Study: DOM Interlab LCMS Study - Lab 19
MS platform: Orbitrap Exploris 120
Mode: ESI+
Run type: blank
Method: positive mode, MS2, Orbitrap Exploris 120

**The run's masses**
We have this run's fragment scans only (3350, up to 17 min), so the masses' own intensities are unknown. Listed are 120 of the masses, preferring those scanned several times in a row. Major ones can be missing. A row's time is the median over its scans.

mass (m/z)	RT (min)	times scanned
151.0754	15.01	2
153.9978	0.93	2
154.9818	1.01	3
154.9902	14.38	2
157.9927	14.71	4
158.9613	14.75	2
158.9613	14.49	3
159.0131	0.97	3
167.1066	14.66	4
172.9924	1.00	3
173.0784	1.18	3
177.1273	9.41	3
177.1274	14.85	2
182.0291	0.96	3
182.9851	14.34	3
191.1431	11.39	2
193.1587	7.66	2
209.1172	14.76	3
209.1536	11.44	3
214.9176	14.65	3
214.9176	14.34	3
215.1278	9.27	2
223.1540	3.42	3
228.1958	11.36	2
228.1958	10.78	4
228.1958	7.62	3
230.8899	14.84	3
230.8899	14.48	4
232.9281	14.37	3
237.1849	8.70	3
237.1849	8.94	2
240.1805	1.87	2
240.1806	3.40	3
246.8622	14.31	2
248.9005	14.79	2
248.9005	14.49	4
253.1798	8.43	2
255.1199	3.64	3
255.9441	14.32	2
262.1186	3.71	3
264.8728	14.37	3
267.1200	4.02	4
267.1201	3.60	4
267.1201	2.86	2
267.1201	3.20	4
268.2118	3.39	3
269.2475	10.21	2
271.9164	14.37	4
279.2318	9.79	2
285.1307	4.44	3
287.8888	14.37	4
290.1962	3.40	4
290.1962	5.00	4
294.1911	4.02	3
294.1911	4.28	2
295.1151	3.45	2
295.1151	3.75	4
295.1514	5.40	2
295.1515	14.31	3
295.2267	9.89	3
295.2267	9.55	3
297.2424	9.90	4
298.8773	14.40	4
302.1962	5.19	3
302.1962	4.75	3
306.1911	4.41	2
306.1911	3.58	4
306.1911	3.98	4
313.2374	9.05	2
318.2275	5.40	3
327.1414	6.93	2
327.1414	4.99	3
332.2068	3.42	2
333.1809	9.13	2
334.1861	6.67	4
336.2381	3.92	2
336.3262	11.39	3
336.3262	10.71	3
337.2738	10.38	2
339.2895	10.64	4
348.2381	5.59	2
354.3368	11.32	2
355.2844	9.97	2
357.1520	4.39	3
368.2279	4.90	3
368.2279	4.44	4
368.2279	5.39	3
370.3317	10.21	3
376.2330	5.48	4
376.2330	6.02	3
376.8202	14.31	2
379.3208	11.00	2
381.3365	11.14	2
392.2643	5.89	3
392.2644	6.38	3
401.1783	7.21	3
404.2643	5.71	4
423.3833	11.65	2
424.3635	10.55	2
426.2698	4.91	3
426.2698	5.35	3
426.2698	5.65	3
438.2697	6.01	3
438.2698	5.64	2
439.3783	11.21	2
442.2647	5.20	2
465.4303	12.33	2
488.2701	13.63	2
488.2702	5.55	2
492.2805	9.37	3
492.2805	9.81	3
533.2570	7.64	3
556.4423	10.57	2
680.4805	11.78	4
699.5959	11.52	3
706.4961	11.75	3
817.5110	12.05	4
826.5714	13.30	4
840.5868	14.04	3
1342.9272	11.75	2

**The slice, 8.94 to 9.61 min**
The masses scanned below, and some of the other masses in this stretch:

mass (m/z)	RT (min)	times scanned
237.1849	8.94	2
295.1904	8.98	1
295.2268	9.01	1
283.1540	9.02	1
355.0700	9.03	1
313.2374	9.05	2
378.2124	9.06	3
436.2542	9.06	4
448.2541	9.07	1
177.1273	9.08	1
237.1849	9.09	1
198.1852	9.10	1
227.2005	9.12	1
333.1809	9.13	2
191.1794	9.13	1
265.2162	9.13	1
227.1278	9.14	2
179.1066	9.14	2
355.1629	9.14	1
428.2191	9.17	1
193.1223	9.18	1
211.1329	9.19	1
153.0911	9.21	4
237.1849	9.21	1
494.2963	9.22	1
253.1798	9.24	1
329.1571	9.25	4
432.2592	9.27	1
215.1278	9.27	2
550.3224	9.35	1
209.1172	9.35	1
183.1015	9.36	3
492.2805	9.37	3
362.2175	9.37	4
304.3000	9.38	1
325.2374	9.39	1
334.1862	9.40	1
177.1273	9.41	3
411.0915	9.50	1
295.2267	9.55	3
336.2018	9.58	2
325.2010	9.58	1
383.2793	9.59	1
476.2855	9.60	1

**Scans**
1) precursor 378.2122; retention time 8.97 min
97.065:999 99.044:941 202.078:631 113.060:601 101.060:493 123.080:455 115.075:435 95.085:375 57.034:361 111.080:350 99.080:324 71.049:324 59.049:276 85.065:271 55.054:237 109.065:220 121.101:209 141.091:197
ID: C17H32NO8+; most likely C17H28O8 as [M+NH4]+. No structure assigned.
Structure candidates for C17H28O8 [M+NH4]+, most likely first:
  C(OCC(COCC1CO1)(COCC1CO1)COCC1CO1)C1CO1 13%
  other 87%
Peaks:
  141.091: C8H13O2+
  115.075: C6H11O2+
  113.060: C6H9O2+
  111.080: C7H11O+
  109.065: C7H9O+
  101.060: C5H9O2+
  99.080: C6H11O+
  99.044: C5H7O2+
  97.065: C6H9O+
  95.085: C7H11+
  85.065: C5H9O+
  71.049: C4H7O+
  59.049: C3H7O+
  57.034: C3H5O+
  55.054: C4H7+

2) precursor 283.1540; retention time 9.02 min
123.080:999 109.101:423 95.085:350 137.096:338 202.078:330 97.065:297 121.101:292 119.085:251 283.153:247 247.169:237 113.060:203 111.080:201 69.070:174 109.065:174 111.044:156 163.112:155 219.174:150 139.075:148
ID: C15H23O5+; most likely C15H22O5 as [M+H]+. No structure assigned.
Structure candidates for C15H22O5 [M+H]+, most likely first:
  artemisinin, CC1CCC2C(C)C(=O)OC3OC4(C)CCC1C32OO4 35%
  CC(C=CC1(O)C2(C)COC1(C)CC(O)C2)=CC(=O)O 9%
  CC1CCC23OOC(C)(O2)C2OC3(C1)C(C)C(=O)C2C 5%
  other 51%
Peaks:
  283.153: C15H23O5+ (precursor)
  163.112: C11H15O+
  139.075: C8H11O2+
  119.085: C9H11+
  113.060: C6H9O2+
  111.080: C7H11O+
  111.044: C6H7O2+
  109.101: C8H13+
  109.065: C7H9O+
  97.065: C6H9O+
  95.085: C7H11+
  69.070: C5H9+

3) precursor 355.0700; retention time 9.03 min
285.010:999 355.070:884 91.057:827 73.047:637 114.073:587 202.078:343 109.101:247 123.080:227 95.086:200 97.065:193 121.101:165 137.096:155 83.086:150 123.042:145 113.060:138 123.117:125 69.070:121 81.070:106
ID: Low-mass fragments fit 113.060 C6H9O2+, 109.101 C8H13+, 97.065 C6H9O+, 95.086 C7H11+, 83.086 C6H11+, 81.070 C6H9+, 69.070 C5H9+. No formula scored well. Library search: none.

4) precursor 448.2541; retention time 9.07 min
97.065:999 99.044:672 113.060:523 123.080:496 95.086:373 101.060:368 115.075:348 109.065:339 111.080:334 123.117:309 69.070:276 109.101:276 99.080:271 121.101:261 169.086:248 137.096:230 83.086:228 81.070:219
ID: Ion formula probably C21H38NO9+. This spectrum alone may not be enough to confirm it.
Peaks:
  169.086: C9H13O3+
  115.075: C6H11O2+
  113.060: C6H9O2+
  111.080: C7H11O+
  109.101: C8H13+
  109.065: C7H9O+
  101.060: C5H9O2+
  99.080: C6H11O+
  99.044: C5H7O2+
  97.065: C6H9O+
  95.086: C7H11+
  83.086: C6H11+
  81.070: C6H9+
  69.070: C5H9+

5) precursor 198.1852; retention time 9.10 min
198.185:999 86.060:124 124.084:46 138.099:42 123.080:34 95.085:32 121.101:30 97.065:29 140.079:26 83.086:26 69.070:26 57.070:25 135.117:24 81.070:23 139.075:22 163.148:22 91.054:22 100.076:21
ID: C12H24NO+; most likely C12H23NO as [M+H]+. No structure assigned.
Peaks:
  198.185: C12H24NO+ (precursor)
  163.148: C12H19+
  135.117: C10H15+
  100.076: C5H10NO+
  97.065: C6H9O+
  95.085: C7H11+
  91.054: C7H7+
  86.060: C4H8NO+
  83.086: C6H11+
  81.070: C6H9+
  69.070: C5H9+
  57.070: C4H9+

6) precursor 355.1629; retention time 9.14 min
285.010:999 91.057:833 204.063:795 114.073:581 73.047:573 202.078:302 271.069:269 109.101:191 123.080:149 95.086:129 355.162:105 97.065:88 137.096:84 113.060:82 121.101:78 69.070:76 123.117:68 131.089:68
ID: The ion is C18H24N2NaO4+. Another ion of the same compound would help confirm this. Much of the strong signal is not assigned to this ion.

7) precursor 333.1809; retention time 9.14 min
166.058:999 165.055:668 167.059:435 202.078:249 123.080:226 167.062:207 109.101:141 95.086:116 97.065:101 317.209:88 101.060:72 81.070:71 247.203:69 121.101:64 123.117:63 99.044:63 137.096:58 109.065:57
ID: The ion is C18H25N2O4+. This scan alone may not settle the call.

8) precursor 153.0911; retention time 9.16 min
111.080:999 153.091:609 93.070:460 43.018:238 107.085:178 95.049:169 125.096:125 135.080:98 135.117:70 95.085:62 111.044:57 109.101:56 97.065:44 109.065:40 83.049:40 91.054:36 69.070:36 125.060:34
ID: The ion is C9H13O2+.
Peaks:
  153.091: C9H13O2+ (precursor)
  135.080: C9H11O+
  111.080: C7H11O+
  111.044: C6H7O2+
  109.101: C8H13+
  109.065: C7H9O+
  107.085: C8H11+
  97.065: C6H9O+
  95.085: C7H11+
  95.049: C6H7O+
  93.070: C7H9+
  43.018: C2H3O+

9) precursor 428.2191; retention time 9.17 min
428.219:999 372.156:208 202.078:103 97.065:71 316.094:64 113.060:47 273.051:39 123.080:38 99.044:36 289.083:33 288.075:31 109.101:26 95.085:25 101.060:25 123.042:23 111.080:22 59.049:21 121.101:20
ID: Losses from the precursor: C4H8 to 372.156. Low-mass fragments fit 113.060 C6H9O2+, 111.080 C7H11O+, 109.101 C8H13+, 101.060 C5H9O2+, 99.044 C5H7O2+, 97.065 C6H9O+, 95.085 C7H11+, 59.049 C3H7O+. Formula candidates: C21H35NO6P+, score 0.14. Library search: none.

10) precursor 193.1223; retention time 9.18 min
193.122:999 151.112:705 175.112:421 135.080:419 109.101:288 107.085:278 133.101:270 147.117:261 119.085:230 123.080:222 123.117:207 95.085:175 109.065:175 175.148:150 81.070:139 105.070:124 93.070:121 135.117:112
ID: The ion is C12H17O2+.
Peaks:
  193.122: C12H17O2+ (precursor)
  175.112: C12H15O+
  151.112: C10H15O+
  147.117: C11H15+
  135.117: C10H15+
  135.080: C9H11O+
  133.101: C10H13+
  119.085: C9H11+
  109.101: C8H13+
  109.065: C7H9O+
  107.085: C8H11+
  105.070: C8H9+
  95.085: C7H11+
  93.070: C7H9+
  81.070: C6H9+

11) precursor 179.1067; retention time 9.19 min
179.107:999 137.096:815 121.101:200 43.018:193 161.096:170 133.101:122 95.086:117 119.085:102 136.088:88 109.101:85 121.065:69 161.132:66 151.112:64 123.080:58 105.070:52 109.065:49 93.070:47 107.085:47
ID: The ion is C11H15O2+.
Peaks:
  179.107: C11H15O2+ (precursor)
  161.096: C11H13O+
  151.112: C10H15O+
  136.088: C9H12O+•
  133.101: C10H13+
  121.065: C8H9O+
  119.085: C9H11+
  109.101: C8H13+
  109.065: C7H9O+
  107.085: C8H11+
  105.070: C8H9+
  95.086: C7H11+
  93.070: C7H9+
  43.018: C2H3O+

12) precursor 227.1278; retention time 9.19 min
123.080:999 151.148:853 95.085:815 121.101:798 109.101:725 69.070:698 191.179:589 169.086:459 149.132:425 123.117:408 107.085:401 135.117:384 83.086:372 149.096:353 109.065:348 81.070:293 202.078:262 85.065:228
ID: C12H19O4+; most likely C12H18O4 as [M+H]+. No structure assigned.
Peaks:
  169.086: C9H13O3+
  149.132: C11H17+
  149.096: C10H13O+
  135.117: C10H15+
  109.101: C8H13+
  109.065: C7H9O+
  107.085: C8H11+
  95.085: C7H11+
  85.065: C5H9O+
  83.086: C6H11+
  81.070: C6H9+
  69.070: C5H9+

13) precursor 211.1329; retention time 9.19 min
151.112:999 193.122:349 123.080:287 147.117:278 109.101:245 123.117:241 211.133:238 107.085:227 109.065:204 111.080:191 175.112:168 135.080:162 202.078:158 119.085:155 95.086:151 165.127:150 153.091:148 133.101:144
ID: C12H19O3+; most likely C12H18O3 as [M+H]+. No structure assigned.
Peaks:
  211.133: C12H19O3+ (precursor)
  193.122: C12H17O2+
  175.112: C12H15O+
  165.127: C11H17O+
  153.091: C9H13O2+
  151.112: C10H15O+
  147.117: C11H15+
  135.080: C9H11O+
  133.101: C10H13+
  119.085: C9H11+
  111.080: C7H11O+
  109.101: C8H13+
  109.065: C7H9O+
  107.085: C8H11+
  95.086: C7H11+

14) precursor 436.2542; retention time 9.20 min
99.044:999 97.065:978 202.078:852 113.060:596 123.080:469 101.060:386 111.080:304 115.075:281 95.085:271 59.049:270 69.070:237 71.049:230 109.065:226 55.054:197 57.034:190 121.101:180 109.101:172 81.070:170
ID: C20H38NO9+; most likely C20H34O9 as [M+NH4]+. No structure assigned.
Peaks:
  115.075: C6H11O2+
  113.060: C6H9O2+
  111.080: C7H11O+
  109.101: C8H13+
  109.065: C7H9O+
  101.060: C5H9O2+
  99.044: C5H7O2+
  97.065: C6H9O+
  95.085: C7H11+
  81.070: C6H9+
  71.049: C4H7O+
  69.070: C5H9+
  59.049: C3H7O+
  57.034: C3H5O+
  55.054: C4H7+

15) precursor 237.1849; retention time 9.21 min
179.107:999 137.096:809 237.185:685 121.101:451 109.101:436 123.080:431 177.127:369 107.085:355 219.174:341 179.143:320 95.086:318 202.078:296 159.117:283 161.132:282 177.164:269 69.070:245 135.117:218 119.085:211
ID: The ion is C15H25O2+.
Peaks:
  237.185: C15H25O2+ (precursor)
  219.174: C15H23O+
  179.143: C12H19O+
  179.107: C11H15O2+
  177.164: C13H21+
  177.127: C12H17O+
  161.132: C12H17+
  159.117: C12H15+
  135.117: C10H15+
  119.085: C9H11+
  109.101: C8H13+
  107.085: C8H11+
  95.086: C7H11+
  69.070: C5H9+

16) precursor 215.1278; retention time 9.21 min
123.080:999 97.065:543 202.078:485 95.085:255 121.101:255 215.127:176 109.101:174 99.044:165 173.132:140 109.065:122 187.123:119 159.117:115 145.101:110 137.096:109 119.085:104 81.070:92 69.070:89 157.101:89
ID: C11H19O4+; most likely C11H18O4 as [M+H]+. No structure assigned.
Peaks:
  215.127: C11H19O4+ (precursor)
  119.085: C9H11+
  109.101: C8H13+
  109.065: C7H9O+
  99.044: C5H7O2+
  97.065: C6H9O+
  95.085: C7H11+
  81.070: C6H9+
  69.070: C5H9+

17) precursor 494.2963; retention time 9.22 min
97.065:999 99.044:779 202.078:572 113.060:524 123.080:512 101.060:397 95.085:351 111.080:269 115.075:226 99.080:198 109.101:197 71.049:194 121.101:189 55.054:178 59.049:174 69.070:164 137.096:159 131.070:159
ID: C23H44NO10+; most likely C23H40O10 as [M+NH4]+. No structure assigned.
Peaks:
  131.070: C6H11O3+
  115.075: C6H11O2+
  113.060: C6H9O2+
  111.080: C7H11O+
  109.101: C8H13+
  101.060: C5H9O2+
  99.080: C6H11O+
  99.044: C5H7O2+
  97.065: C6H9O+
  95.085: C7H11+
  71.049: C4H7O+
  69.070: C5H9+
  59.049: C3H7O+
  55.054: C4H7+

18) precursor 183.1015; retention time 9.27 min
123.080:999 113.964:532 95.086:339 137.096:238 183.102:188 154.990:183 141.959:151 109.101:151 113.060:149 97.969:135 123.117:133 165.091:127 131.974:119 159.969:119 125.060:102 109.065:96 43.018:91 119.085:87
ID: C10H15O3+; most likely C10H14O3 as [M+H]+. No structure assigned.
Peaks:
  183.102: C10H15O3+ (precursor)
  165.091: C10H13O2+
  125.060: C7H9O2+
  119.085: C9H11+
  113.060: C6H9O2+
  109.101: C8H13+
  109.065: C7H9O+
  95.086: C7H11+
  43.018: C2H3O+

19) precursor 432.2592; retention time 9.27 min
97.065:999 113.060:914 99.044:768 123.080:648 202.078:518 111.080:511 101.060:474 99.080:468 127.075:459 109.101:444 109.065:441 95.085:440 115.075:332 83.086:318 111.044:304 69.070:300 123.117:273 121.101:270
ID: C21H38NO8+; most likely C21H34O8 as [M+NH4]+. No structure assigned.
Peaks:
  127.075: C7H11O2+
  115.075: C6H11O2+
  113.060: C6H9O2+
  111.080: C7H11O+
  111.044: C6H7O2+
  109.101: C8H13+
  109.065: C7H9O+
  101.060: C5H9O2+
  99.080: C6H11O+
  99.044: C5H7O2+
  97.065: C6H9O+
  95.085: C7H11+
  83.086: C6H11+
  69.070: C5H9+

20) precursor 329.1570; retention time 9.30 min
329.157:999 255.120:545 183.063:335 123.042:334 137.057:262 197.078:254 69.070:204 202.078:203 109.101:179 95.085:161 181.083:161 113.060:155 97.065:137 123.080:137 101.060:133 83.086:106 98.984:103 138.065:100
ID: C14H26NaO7+; most likely C14H26O7 as [M+Na]+. No structure assigned.
Peaks:
  329.157: C14H26NaO7+ (precursor)
  255.120: C11H20NaO5+
  197.078: C8H14NaO4+
  183.063: C7H12NaO4+
  181.083: C8H14NaO3+
  137.057: C6H10NaO2+
  123.042: C5H8NaO2+
  113.060: C6H9O2+
  109.101: C8H13+
  101.060: C5H9O2+
  97.065: C6H9O+
  95.085: C7H11+
  83.086: C6H11+
  69.070: C5H9+

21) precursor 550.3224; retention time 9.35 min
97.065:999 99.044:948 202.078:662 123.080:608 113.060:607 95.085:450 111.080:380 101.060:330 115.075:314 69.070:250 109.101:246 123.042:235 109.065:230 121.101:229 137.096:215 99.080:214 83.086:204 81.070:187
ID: Low-mass fragments fit 115.075 C6H11O2+, 113.060 C6H9O2+, 111.080 C7H11O+, 109.101 C8H13+, 109.065 C7H9O+, 101.060 C5H9O2+, 99.080 C6H11O+, 99.044 C5H7O2+, 97.065 C6H9O+, 95.085 C7H11+, 83.086 C6H11+, 81.070 C6H9+, 69.070 C5H9+. No formula scored well. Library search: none.

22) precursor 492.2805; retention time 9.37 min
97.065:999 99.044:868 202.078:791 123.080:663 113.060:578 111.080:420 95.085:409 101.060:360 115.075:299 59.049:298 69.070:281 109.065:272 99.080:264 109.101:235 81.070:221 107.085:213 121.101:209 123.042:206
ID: Low-mass fragments fit 115.075 C6H11O2+, 113.060 C6H9O2+, 111.080 C7H11O+, 109.101 C8H13+, 109.065 C7H9O+, 107.085 C8H11+, 101.060 C5H9O2+, 99.080 C6H11O+, 99.044 C5H7O2+, 97.065 C6H9O+, 95.085 C7H11+, 81.070 C6H9+, 69.070 C5H9+, 59.049 C3H7O+. No formula scored well. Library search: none.

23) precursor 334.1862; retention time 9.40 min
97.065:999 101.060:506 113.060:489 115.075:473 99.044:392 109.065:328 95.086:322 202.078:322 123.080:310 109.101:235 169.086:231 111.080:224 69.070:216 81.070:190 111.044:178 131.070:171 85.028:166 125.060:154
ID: C15H28NO7+; most likely C15H24O7 as [M+NH4]+. No structure assigned.
Peaks:
  169.086: C9H13O3+
  131.070: C6H11O3+
  125.060: C7H9O2+
  115.075: C6H11O2+
  113.060: C6H9O2+
  111.080: C7H11O+
  111.044: C6H7O2+
  109.101: C8H13+
  109.065: C7H9O+
  101.060: C5H9O2+
  99.044: C5H7O2+
  97.065: C6H9O+
  95.086: C7H11+
  85.028: C4H5O2+
  81.070: C6H9+
  69.070: C5H9+

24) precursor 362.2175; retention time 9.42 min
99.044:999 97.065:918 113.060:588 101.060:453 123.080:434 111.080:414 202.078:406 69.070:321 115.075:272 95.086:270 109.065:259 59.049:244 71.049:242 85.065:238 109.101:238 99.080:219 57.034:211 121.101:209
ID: C17H32NO7+; most likely C17H28O7 as [M+NH4]+. No structure assigned.
Peaks:
  115.075: C6H11O2+
  113.060: C6H9O2+
  111.080: C7H11O+
  109.101: C8H13+
  109.065: C7H9O+
  101.060: C5H9O2+
  99.080: C6H11O+
  99.044: C5H7O2+
  97.065: C6H9O+
  95.086: C7H11+
  85.065: C5H9O+
  71.049: C4H7O+
  69.070: C5H9+
  59.049: C3H7O+
  57.034: C3H5O+

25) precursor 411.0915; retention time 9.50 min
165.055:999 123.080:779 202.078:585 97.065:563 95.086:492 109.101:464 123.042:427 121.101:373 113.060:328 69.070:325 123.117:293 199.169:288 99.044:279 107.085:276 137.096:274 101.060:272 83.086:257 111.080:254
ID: Low-mass fragments fit 113.060 C6H9O2+, 111.080 C7H11O+, 109.101 C8H13+, 107.085 C8H11+, 101.060 C5H9O2+, 99.044 C5H7O2+, 97.065 C6H9O+, 95.086 C7H11+, 83.086 C6H11+, 69.070 C5H9+. Formula candidates: C18H19O11+, score 0.40. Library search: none.

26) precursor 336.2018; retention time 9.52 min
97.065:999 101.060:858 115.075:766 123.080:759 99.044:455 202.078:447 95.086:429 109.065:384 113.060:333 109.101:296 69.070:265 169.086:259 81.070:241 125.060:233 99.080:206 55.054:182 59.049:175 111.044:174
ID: C15H30NO7+; most likely C15H26O7 as [M+NH4]+. No structure assigned.
Peaks:
  169.086: C9H13O3+
  125.060: C7H9O2+
  115.075: C6H11O2+
  113.060: C6H9O2+
  111.044: C6H7O2+
  109.101: C8H13+
  109.065: C7H9O+
  101.060: C5H9O2+
  99.080: C6H11O+
  99.044: C5H7O2+
  97.065: C6H9O+
  95.086: C7H11+
  81.070: C6H9+
  69.070: C5H9+
  59.049: C3H7O+
  55.054: C4H7+

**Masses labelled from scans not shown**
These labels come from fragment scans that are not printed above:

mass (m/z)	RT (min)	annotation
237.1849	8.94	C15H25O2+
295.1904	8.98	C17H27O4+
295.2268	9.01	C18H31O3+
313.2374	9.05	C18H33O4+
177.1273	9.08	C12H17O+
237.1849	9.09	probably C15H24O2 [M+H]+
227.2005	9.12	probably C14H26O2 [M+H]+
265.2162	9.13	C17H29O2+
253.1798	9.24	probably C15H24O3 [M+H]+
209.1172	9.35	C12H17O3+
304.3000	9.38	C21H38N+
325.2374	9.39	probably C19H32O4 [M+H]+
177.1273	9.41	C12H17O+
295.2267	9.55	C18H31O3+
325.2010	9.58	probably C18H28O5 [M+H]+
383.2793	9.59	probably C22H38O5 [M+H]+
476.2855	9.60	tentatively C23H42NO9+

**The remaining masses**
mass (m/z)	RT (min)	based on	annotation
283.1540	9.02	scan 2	probably C15H22O5 [M+H]+
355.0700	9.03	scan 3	no label
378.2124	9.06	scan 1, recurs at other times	probably C17H28O8 [M+NH4]+ (perhaps background, or a peak's tail)
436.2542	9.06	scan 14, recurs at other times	probably C20H34O9 [M+NH4]+ (perhaps background, or a peak's tail)
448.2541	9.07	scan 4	tentatively C21H38NO9+
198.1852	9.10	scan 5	probably C12H23NO [M+H]+
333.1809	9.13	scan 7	probably C18H25N2O4+
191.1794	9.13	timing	probably [M+H-2H2O]+ of the molecule that gives 227.2005 (C14H26O2)
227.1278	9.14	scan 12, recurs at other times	probably C12H18O4 [M+H]+ (perhaps background, or a peak's tail)
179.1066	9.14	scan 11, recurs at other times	C11H15O2+ (perhaps background, or a peak's tail)
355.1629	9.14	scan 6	probably C18H24N2NaO4+ (the spectrum may be mixed)
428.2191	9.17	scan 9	no label
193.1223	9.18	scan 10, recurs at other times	C12H17O2+ (perhaps background, or a peak's tail)
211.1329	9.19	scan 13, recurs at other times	probably C12H18O3 [M+H]+ (perhaps background, or a peak's tail)
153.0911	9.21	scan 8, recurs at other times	C9H13O2+ (perhaps background, or a peak's tail)
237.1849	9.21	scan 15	C15H25O2+
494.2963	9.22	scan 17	probably C23H40O10 [M+NH4]+
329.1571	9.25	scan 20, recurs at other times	probably C14H26O7 [M+Na]+ (perhaps background, or a peak's tail)
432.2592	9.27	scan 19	probably C21H34O8 [M+NH4]+
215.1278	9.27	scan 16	probably C11H18O4 [M+H]+
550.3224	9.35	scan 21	no label
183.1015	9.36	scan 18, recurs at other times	probably C10H14O3 [M+H]+ (perhaps background, or a peak's tail)
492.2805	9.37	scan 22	no label
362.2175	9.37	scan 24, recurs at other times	probably C17H28O7 [M+NH4]+ (perhaps background, or a peak's tail)
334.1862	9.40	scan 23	probably C15H24O7 [M+NH4]+
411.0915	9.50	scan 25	no label
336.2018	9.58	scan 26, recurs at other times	probably C15H26O7 [M+NH4]+ (perhaps background, or a peak's tail)

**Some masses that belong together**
- At 9.12 min, 2 masses probably come from one molecule, C14H26O2: 227.2005 [M+H]+ and 191.1794 [M+H-2H2O]+.